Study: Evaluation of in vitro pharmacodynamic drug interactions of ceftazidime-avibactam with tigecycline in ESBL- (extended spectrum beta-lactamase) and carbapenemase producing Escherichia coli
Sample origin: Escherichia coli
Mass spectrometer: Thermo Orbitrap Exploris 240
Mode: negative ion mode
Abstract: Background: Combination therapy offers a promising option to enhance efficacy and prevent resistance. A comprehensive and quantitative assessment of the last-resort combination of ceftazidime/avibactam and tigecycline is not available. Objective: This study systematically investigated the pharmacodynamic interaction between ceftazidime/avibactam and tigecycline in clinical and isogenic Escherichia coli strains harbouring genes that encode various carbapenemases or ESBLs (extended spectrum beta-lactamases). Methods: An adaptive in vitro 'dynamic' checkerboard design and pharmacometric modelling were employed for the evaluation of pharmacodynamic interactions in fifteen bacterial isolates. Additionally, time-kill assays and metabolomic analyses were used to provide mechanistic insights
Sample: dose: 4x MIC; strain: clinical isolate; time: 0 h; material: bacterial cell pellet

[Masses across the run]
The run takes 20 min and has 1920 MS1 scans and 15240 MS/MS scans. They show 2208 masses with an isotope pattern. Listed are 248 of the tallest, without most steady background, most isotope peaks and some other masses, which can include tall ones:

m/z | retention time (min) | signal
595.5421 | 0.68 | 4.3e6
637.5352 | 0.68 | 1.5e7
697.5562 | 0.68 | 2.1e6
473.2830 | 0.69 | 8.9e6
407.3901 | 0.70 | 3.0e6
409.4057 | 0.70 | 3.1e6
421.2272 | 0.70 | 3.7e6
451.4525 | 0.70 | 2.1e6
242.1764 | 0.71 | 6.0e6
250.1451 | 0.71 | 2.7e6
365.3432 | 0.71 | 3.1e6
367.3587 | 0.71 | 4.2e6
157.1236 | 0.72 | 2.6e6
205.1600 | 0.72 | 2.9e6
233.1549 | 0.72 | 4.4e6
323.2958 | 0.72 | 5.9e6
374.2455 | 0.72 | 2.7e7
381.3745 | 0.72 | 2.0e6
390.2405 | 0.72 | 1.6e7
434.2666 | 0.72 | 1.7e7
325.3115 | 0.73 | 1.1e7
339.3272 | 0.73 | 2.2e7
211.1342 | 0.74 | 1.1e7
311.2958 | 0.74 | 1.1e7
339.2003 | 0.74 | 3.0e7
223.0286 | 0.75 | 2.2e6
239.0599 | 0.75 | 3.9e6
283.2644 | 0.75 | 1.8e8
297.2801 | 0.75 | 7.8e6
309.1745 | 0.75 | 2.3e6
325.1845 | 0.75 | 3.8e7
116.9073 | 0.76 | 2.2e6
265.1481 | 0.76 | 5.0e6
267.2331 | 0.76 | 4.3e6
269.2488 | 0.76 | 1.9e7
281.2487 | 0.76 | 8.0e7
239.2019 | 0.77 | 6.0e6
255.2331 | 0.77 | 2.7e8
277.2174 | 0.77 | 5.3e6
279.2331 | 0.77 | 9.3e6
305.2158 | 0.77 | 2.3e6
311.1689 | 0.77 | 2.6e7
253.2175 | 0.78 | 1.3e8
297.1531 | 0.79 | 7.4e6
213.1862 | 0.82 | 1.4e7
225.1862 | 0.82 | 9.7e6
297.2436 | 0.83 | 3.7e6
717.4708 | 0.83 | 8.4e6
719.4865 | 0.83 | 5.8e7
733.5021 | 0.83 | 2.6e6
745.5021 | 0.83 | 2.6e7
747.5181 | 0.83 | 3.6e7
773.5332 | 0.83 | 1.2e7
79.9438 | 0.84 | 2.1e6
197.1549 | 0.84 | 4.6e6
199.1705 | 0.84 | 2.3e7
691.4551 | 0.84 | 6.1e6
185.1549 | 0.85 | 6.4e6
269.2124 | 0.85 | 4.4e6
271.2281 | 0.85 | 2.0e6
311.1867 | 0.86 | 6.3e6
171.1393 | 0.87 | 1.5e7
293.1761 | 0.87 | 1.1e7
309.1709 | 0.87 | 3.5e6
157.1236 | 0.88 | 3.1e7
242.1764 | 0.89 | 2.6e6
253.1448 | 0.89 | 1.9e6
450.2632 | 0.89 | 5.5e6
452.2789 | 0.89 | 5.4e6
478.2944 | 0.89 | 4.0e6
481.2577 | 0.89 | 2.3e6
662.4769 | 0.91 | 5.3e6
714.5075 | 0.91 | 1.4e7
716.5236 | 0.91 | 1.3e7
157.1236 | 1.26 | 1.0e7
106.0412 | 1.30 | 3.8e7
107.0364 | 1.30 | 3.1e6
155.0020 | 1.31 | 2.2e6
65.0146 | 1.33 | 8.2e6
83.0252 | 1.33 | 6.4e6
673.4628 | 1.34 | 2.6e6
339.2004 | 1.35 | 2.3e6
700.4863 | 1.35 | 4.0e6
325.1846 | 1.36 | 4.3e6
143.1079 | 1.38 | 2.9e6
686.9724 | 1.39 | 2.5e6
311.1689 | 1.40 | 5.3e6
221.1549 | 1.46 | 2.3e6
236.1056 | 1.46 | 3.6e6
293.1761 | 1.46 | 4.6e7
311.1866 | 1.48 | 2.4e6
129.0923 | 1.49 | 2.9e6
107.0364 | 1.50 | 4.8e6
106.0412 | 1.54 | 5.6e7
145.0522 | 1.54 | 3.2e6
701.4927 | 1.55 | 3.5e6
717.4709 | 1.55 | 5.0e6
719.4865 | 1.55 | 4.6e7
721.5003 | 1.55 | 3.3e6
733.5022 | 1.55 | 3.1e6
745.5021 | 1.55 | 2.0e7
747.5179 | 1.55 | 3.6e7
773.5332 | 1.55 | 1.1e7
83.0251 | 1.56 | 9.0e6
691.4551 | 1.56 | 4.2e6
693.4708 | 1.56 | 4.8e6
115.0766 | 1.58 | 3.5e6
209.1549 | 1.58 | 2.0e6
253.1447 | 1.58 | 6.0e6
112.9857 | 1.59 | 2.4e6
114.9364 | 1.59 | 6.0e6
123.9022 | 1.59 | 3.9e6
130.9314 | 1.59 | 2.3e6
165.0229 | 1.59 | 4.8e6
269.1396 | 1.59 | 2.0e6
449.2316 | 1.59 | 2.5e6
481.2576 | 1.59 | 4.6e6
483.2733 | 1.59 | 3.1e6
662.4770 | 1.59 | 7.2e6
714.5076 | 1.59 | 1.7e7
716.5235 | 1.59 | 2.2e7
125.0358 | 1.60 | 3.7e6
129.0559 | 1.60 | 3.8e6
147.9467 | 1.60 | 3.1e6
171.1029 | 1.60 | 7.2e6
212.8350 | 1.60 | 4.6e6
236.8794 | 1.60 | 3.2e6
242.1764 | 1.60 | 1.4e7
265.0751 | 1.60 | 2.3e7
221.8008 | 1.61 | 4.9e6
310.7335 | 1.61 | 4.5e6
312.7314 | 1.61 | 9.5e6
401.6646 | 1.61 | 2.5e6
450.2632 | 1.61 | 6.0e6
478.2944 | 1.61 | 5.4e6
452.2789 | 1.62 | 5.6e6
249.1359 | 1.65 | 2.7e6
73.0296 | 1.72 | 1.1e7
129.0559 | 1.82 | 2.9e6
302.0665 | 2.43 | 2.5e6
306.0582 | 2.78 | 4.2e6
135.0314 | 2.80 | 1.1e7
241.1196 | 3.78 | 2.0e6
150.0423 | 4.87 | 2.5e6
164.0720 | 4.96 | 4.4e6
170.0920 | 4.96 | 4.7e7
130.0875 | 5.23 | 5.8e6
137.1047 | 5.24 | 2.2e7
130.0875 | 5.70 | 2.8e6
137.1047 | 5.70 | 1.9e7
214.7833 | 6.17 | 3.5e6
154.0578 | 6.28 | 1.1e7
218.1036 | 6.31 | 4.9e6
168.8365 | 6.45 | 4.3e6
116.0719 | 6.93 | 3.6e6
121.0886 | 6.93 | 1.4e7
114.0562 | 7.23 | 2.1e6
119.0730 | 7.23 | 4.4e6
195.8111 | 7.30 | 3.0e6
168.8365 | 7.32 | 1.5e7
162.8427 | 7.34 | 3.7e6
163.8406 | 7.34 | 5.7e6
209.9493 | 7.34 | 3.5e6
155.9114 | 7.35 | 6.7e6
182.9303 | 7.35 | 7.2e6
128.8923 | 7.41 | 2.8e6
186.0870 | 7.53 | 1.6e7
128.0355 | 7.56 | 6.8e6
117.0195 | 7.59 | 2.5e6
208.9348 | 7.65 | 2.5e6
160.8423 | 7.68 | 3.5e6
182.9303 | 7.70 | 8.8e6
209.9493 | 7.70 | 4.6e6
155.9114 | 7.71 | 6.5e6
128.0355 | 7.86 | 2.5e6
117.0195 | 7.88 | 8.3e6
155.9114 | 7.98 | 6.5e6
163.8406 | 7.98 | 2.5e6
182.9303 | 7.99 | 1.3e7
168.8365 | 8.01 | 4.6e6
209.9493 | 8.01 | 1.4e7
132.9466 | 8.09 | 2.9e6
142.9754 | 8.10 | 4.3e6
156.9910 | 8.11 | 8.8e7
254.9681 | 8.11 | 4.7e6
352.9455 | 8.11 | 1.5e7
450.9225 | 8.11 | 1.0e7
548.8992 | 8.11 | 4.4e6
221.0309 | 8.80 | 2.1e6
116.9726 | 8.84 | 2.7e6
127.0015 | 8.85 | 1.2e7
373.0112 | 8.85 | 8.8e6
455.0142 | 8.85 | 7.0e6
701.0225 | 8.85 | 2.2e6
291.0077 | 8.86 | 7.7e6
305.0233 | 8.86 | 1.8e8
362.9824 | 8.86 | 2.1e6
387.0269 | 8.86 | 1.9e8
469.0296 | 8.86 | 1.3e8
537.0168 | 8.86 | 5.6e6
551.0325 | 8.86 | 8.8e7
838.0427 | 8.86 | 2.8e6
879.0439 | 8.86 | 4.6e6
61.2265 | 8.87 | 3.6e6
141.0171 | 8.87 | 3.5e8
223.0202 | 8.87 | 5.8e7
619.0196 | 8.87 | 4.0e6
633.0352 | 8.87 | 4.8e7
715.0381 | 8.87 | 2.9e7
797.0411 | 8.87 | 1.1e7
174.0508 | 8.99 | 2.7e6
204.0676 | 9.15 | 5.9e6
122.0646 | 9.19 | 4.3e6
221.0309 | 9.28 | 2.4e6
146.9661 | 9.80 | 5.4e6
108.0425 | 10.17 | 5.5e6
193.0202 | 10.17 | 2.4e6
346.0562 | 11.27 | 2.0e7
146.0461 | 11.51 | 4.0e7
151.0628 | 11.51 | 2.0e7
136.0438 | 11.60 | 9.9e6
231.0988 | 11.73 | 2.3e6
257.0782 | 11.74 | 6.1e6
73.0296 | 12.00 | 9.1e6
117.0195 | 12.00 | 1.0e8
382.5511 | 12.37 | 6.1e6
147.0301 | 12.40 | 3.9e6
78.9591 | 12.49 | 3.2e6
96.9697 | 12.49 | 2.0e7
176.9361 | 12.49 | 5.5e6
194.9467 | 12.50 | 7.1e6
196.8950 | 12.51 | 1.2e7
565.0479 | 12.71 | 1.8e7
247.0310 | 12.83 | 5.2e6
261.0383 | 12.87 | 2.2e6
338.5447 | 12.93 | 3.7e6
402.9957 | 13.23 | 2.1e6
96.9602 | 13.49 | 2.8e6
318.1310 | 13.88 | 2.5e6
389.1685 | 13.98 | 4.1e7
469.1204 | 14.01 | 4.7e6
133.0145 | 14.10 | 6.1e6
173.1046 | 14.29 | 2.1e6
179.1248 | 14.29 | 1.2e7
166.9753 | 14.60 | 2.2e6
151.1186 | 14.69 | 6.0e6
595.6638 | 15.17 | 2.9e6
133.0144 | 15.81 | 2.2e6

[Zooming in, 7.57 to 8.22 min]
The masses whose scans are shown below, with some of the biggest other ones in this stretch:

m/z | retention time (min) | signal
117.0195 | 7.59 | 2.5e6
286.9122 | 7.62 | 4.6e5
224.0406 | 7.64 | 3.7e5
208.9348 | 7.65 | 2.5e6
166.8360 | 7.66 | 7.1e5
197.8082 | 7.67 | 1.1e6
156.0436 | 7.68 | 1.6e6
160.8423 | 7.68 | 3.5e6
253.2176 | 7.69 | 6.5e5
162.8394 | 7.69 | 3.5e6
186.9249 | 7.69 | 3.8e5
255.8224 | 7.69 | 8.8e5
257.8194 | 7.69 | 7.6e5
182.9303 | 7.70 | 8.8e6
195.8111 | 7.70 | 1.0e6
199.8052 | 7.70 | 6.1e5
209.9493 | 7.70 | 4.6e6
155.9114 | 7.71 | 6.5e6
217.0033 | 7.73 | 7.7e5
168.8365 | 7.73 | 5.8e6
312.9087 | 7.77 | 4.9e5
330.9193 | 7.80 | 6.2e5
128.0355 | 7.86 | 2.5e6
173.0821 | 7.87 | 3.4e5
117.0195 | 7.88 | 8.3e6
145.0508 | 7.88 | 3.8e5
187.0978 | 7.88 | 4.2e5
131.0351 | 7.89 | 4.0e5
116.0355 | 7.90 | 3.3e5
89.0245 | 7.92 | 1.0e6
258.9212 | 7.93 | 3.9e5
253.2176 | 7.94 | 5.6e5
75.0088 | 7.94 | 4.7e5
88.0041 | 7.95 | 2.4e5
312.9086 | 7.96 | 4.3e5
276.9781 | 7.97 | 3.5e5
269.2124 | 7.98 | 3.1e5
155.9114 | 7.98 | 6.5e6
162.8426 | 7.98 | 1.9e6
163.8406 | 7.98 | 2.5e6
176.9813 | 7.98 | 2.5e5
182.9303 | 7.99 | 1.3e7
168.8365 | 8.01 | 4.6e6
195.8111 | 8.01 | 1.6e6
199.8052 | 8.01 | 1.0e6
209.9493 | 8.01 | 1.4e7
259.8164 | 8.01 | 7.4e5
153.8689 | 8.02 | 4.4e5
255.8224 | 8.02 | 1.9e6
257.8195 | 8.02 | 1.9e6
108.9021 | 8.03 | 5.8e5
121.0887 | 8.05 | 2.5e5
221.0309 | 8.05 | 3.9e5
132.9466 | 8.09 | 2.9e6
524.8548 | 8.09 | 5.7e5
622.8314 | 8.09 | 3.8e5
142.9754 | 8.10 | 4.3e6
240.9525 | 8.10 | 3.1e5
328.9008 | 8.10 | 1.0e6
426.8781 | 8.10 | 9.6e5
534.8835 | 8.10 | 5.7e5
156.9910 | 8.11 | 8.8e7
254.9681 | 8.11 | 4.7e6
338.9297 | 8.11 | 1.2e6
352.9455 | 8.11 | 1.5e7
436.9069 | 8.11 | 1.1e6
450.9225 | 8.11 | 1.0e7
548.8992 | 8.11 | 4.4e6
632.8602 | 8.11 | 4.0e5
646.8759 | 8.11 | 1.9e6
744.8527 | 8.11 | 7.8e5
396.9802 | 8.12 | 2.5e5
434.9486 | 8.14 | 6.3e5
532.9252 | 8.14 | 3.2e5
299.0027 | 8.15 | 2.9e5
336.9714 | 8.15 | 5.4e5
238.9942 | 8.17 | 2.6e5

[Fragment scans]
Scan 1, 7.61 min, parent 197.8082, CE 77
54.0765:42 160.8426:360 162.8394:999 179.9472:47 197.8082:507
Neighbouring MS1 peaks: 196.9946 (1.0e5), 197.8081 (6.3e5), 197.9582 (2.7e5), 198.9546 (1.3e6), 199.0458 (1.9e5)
Likely inorganic or metal-containing ion. (p = 0.65)

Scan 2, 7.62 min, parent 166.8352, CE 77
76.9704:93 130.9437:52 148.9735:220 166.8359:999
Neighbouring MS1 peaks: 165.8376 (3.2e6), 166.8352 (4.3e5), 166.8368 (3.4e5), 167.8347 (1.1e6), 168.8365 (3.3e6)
Likely inorganic or metal-containing ion. This scan alone may not settle the call. (p = 0.78) The spectrum may be mixed.

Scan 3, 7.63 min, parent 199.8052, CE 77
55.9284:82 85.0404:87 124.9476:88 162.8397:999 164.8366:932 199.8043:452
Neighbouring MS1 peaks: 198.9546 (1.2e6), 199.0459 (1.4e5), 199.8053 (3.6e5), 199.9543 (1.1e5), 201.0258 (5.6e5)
Likely inorganic or metal-containing ion. This scan alone may not settle the call. (p = 0.78)

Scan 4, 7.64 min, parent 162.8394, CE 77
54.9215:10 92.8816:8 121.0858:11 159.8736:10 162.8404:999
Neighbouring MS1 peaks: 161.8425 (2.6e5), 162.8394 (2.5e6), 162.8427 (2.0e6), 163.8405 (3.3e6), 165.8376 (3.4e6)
Likely inorganic or metal-containing ion. (p = 0.65)

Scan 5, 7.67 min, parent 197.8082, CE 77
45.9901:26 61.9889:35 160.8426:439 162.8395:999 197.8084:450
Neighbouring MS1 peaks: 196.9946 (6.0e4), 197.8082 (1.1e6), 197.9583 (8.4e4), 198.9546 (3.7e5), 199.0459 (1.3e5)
Likely inorganic or metal-containing ion. This scan alone may not settle the call. (p = 0.78)

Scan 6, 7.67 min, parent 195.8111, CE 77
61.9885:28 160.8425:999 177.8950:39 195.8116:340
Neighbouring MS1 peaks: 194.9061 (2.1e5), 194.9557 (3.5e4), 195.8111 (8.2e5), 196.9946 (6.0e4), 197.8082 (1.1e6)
Likely inorganic or metal-containing ion. This scan alone may not settle the call. (p = 0.76)

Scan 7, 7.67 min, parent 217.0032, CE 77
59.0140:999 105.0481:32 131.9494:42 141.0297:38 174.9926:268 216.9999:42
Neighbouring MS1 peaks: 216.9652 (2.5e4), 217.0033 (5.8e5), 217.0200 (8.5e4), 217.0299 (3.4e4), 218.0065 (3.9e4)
Mass differences fit C2H2O to 174.9926.

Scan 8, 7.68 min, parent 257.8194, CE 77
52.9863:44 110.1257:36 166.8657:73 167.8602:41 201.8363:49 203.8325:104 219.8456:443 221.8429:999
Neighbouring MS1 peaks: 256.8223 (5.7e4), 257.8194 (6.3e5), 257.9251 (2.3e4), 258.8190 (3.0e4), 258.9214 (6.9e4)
Likely inorganic or metal-containing ion. (p = 0.80)

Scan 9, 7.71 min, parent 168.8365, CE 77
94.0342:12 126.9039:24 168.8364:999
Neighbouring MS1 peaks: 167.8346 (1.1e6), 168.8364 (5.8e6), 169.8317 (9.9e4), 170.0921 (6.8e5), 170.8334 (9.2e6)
Likely inorganic or metal-containing ion. This scan alone may not settle the call. (p = 0.75)

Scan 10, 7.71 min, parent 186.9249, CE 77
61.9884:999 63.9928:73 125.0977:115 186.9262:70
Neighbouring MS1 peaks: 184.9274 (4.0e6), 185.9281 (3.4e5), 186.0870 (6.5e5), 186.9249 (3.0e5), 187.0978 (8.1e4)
Likely inorganic or metal-containing ion. This scan alone may not settle the call. (p = 0.78)

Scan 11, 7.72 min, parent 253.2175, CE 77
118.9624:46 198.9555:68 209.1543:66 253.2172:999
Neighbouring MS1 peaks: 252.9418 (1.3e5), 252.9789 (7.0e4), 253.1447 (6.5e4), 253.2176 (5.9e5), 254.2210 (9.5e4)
C16H29O2-; most likely C16H30O2 as [M-H]-. No structure assigned.

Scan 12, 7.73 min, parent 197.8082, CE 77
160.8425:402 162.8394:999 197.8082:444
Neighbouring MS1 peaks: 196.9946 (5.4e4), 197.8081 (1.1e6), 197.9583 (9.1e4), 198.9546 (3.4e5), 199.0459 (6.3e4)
Likely inorganic or metal-containing ion. This scan alone may not settle the call. (p = 0.78)

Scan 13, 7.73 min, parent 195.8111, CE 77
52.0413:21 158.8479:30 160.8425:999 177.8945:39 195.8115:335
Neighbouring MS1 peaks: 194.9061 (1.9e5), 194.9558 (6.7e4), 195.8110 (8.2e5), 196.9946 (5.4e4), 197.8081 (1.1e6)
Likely inorganic or metal-containing ion. (p = 0.80)

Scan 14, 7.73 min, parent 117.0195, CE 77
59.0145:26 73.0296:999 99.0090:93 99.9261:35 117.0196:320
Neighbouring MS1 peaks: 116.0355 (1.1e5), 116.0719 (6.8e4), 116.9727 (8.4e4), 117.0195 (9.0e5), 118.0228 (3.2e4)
Likely Succinic acid, O=C(O)CCC(=O)O (C4H6O4, [M-H]-). (p = 0.78).
Annotated peaks: m/z 117.0196 precursor; m/z 99.0090 C4H3O3- (H2O lost); m/z 73.0296 C3H5O2- (CO2 lost)
Chance of each structure for C4H6O4 [M-H]-: Succinic acid, O=C(O)CCC(=O)O, p=0.78; not listed, p=0.22

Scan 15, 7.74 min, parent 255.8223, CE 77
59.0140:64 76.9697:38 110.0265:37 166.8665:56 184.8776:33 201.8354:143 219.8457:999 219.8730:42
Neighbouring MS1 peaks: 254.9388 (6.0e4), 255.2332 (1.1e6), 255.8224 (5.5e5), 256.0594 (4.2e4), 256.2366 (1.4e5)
Likely inorganic or metal-containing ion. (p = 0.80)

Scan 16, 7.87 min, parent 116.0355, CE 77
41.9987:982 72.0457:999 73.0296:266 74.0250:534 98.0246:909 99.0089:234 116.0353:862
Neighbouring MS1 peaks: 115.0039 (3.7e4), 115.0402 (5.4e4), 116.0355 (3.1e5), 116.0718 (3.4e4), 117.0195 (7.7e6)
Composition C4H6NO3-; not identified further. (p = 1.00).
Annotated peaks: m/z 116.0353 precursor; m/z 99.0089 C4H3O3- (NH3 lost); m/z 98.0246 C4H4NO2- (H2O lost); m/z 74.0250 C2H4NO2- (C2H2O lost); m/z 73.0296 C3H5O2- (HNCO lost); m/z 72.0457 C3H6NO- (CO2 lost); m/z 41.9987 CNO- (C3H6O2 lost)

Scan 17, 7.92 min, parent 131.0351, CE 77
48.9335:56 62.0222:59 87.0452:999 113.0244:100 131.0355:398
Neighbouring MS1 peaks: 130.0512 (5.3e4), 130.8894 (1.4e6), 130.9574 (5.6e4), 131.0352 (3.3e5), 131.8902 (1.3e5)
C5H7O4-; most likely C5H8O4 as [M-H]-. No structure assigned. (p = 0.98).
Annotated peaks: m/z 131.0355 precursor; m/z 113.0244 C5H5O3- (H2O lost); m/z 87.0452 C4H7O2- (CO2 lost)
Chance of each structure for C5H8O4 [M-H]-: Glutaric acid, O=C(O)CCCC(=O)O, p=0.36; 2-hydroxy-2-methyl-3-oxobutanoic acid, CC(=O)C(C)(O)C(=O)O, p=0.07; Methylsuccinic acid, CC(CC(=O)O)C(=O)O, p=0.06; not listed, p=0.51

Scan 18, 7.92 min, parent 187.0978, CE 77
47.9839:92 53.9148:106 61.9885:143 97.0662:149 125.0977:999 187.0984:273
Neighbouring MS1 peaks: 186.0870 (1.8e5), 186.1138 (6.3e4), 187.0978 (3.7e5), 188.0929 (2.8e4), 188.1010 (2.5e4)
Composition C9H15O4-; not identified further. (p = 1.00). Class: Fatty Acyls.
Annotated peaks: m/z 187.0984 precursor; m/z 125.0977 C8H13O- (CH2O3 lost); m/z 97.0662 C6H9O- (C3H6O3 lost)

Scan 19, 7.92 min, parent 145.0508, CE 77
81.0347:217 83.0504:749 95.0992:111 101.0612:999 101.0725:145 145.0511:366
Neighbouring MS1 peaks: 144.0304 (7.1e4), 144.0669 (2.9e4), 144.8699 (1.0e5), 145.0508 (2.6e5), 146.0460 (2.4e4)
Composition C6H9O4-; not identified further. (p = 1.00).
Annotated peaks: m/z 145.0511 precursor; m/z 101.0612 C5H9O2- (CO2 lost); m/z 83.0504 C5H7O- (CH2O3 lost); m/z 81.0347 C5H5O- (CH2O2 + H2O lost)

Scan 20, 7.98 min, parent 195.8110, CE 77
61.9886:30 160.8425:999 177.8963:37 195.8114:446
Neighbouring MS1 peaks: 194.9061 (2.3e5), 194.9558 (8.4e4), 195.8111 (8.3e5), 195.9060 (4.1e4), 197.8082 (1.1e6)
Likely inorganic or metal-containing ion. This scan alone may not settle the call. (p = 0.78)

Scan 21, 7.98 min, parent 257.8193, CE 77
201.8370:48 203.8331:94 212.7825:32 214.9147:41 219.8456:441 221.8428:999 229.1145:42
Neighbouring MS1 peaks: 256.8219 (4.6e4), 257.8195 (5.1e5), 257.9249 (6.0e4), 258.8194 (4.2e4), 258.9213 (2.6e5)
Likely inorganic or metal-containing ion. (p = 0.80)

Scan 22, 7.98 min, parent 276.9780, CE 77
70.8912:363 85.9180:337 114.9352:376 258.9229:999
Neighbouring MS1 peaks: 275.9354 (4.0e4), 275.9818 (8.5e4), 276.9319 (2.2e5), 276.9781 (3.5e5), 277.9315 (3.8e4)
Likely inorganic or metal-containing ion. (p = 0.65)

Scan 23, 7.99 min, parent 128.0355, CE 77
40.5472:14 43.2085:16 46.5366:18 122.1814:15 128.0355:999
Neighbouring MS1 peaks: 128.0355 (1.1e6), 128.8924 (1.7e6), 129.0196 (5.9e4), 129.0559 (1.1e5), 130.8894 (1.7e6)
Composition C5H6NO3-; not identified further. This scan alone may not settle the call.

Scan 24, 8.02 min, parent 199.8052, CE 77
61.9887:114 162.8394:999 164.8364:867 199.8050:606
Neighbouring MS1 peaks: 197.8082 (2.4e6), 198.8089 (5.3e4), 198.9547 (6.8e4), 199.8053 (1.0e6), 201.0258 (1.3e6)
Likely inorganic or metal-containing ion. This scan alone may not settle the call. (p = 0.78)

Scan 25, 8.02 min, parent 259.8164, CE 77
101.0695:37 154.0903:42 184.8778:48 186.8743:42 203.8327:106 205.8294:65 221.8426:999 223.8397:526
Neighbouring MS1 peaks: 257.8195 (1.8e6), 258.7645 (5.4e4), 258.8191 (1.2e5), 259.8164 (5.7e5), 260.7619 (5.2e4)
Likely inorganic or metal-containing ion. (p = 0.80)

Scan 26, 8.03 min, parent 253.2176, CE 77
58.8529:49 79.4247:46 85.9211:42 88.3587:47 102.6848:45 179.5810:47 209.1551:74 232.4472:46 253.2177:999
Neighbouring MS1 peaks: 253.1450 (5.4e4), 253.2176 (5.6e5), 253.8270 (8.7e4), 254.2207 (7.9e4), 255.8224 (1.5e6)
Composition C16H29O2-; not identified further. This scan alone may not settle the call.

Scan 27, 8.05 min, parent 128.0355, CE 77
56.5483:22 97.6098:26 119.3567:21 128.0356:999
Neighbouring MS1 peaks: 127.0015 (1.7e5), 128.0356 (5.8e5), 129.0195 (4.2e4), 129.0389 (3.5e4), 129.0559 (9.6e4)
Best ion formula, uncertain: C5H6NO3-. This scan alone may not settle the call.

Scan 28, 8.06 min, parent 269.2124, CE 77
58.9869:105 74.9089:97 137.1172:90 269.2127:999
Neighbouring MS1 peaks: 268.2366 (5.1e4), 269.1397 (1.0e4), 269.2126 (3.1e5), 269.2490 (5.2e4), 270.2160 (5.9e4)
Best ion formula, uncertain: C16H29O3-.

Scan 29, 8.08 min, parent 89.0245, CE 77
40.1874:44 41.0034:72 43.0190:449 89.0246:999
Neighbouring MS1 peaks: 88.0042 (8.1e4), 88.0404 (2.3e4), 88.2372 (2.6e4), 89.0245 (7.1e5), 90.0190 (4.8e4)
Composition C3H5O3-; not identified further. (p = 1.00).
Annotated peaks: m/z 89.0246 precursor; m/z 43.0190 C2H3O- (CH2O2 lost); m/z 41.0034 C2HO- (CH4O2 lost)

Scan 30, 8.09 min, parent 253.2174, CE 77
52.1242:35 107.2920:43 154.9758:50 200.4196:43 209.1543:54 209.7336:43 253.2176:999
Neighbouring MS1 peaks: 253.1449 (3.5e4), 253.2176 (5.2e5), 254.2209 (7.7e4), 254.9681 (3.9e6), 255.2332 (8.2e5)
C16H29O2-; most likely C16H30O2 as [M-H]-. No structure assigned.

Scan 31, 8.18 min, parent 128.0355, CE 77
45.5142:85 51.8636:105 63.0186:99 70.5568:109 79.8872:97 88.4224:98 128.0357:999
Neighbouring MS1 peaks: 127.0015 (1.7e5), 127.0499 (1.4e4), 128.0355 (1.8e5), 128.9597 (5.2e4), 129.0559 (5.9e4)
Best ion formula, uncertain: C5H6NO3-. This scan alone may not settle the call.

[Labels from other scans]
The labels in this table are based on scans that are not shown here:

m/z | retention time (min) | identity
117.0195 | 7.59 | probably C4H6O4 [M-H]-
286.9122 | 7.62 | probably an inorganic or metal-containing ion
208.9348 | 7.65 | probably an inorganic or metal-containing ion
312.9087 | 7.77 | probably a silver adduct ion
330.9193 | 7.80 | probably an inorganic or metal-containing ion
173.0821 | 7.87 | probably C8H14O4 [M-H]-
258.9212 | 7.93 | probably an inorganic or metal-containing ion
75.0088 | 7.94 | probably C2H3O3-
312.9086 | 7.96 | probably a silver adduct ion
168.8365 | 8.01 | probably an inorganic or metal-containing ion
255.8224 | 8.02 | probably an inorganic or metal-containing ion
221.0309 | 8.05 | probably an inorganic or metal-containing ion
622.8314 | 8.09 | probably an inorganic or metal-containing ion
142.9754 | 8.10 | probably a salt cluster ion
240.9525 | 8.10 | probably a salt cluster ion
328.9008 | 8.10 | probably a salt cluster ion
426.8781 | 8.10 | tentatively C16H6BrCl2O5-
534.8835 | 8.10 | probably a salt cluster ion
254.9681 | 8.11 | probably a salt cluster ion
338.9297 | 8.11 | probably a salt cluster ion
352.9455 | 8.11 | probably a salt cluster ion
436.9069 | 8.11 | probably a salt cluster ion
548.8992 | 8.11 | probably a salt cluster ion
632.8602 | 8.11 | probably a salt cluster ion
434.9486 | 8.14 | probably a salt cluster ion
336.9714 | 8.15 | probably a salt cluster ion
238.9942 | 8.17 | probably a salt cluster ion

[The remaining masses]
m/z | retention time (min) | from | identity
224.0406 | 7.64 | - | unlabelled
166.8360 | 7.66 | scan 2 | probably an inorganic or metal-containing ion
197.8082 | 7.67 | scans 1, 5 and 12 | probably an inorganic or metal-containing ion
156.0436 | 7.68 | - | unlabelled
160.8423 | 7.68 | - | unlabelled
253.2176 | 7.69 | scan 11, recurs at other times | probably C16H30O2 [M-H]- (perhaps background, or a peak's tail)
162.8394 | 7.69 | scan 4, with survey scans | probably an isotope peak of 160.8423
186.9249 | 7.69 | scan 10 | probably an inorganic or metal-containing ion
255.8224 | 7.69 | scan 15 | probably an inorganic or metal-containing ion
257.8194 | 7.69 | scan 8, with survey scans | probably an isotope peak of 255.8224
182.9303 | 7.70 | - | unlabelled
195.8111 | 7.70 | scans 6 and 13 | probably an inorganic or metal-containing ion
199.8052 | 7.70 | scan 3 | probably an inorganic or metal-containing ion
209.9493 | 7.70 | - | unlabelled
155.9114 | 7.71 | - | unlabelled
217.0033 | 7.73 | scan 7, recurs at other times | unlabelled (perhaps background, or a peak's tail)
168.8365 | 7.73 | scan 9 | probably an inorganic or metal-containing ion
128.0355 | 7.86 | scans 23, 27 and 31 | probably C5H6NO3-
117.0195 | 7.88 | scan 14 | likely Succinic acid, C4H6O4 [M-H]-
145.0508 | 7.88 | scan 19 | C6H9O4-
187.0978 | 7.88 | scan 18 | C9H15O4-
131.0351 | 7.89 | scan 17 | probably C5H8O4 [M-H]-
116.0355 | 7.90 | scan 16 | C4H6NO3-
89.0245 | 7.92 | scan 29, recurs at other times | C3H5O3- (perhaps background, or a peak's tail)
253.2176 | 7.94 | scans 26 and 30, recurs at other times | probably C16H30O2 [M-H]- (perhaps background, or a peak's tail)
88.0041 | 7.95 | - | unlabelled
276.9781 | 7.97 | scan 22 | probably an inorganic or metal-containing ion
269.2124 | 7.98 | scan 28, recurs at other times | tentatively C16H29O3- (perhaps background, or a peak's tail)
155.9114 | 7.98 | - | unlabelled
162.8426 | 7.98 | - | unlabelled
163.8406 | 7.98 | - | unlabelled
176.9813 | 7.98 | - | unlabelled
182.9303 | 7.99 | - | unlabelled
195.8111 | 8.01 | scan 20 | probably an inorganic or metal-containing ion
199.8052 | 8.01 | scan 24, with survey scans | probably an isotope peak of 197.8082
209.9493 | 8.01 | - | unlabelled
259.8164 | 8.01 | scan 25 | probably an inorganic or metal-containing ion
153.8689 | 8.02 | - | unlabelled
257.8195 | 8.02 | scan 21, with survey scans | probably an isotope peak of 255.8224
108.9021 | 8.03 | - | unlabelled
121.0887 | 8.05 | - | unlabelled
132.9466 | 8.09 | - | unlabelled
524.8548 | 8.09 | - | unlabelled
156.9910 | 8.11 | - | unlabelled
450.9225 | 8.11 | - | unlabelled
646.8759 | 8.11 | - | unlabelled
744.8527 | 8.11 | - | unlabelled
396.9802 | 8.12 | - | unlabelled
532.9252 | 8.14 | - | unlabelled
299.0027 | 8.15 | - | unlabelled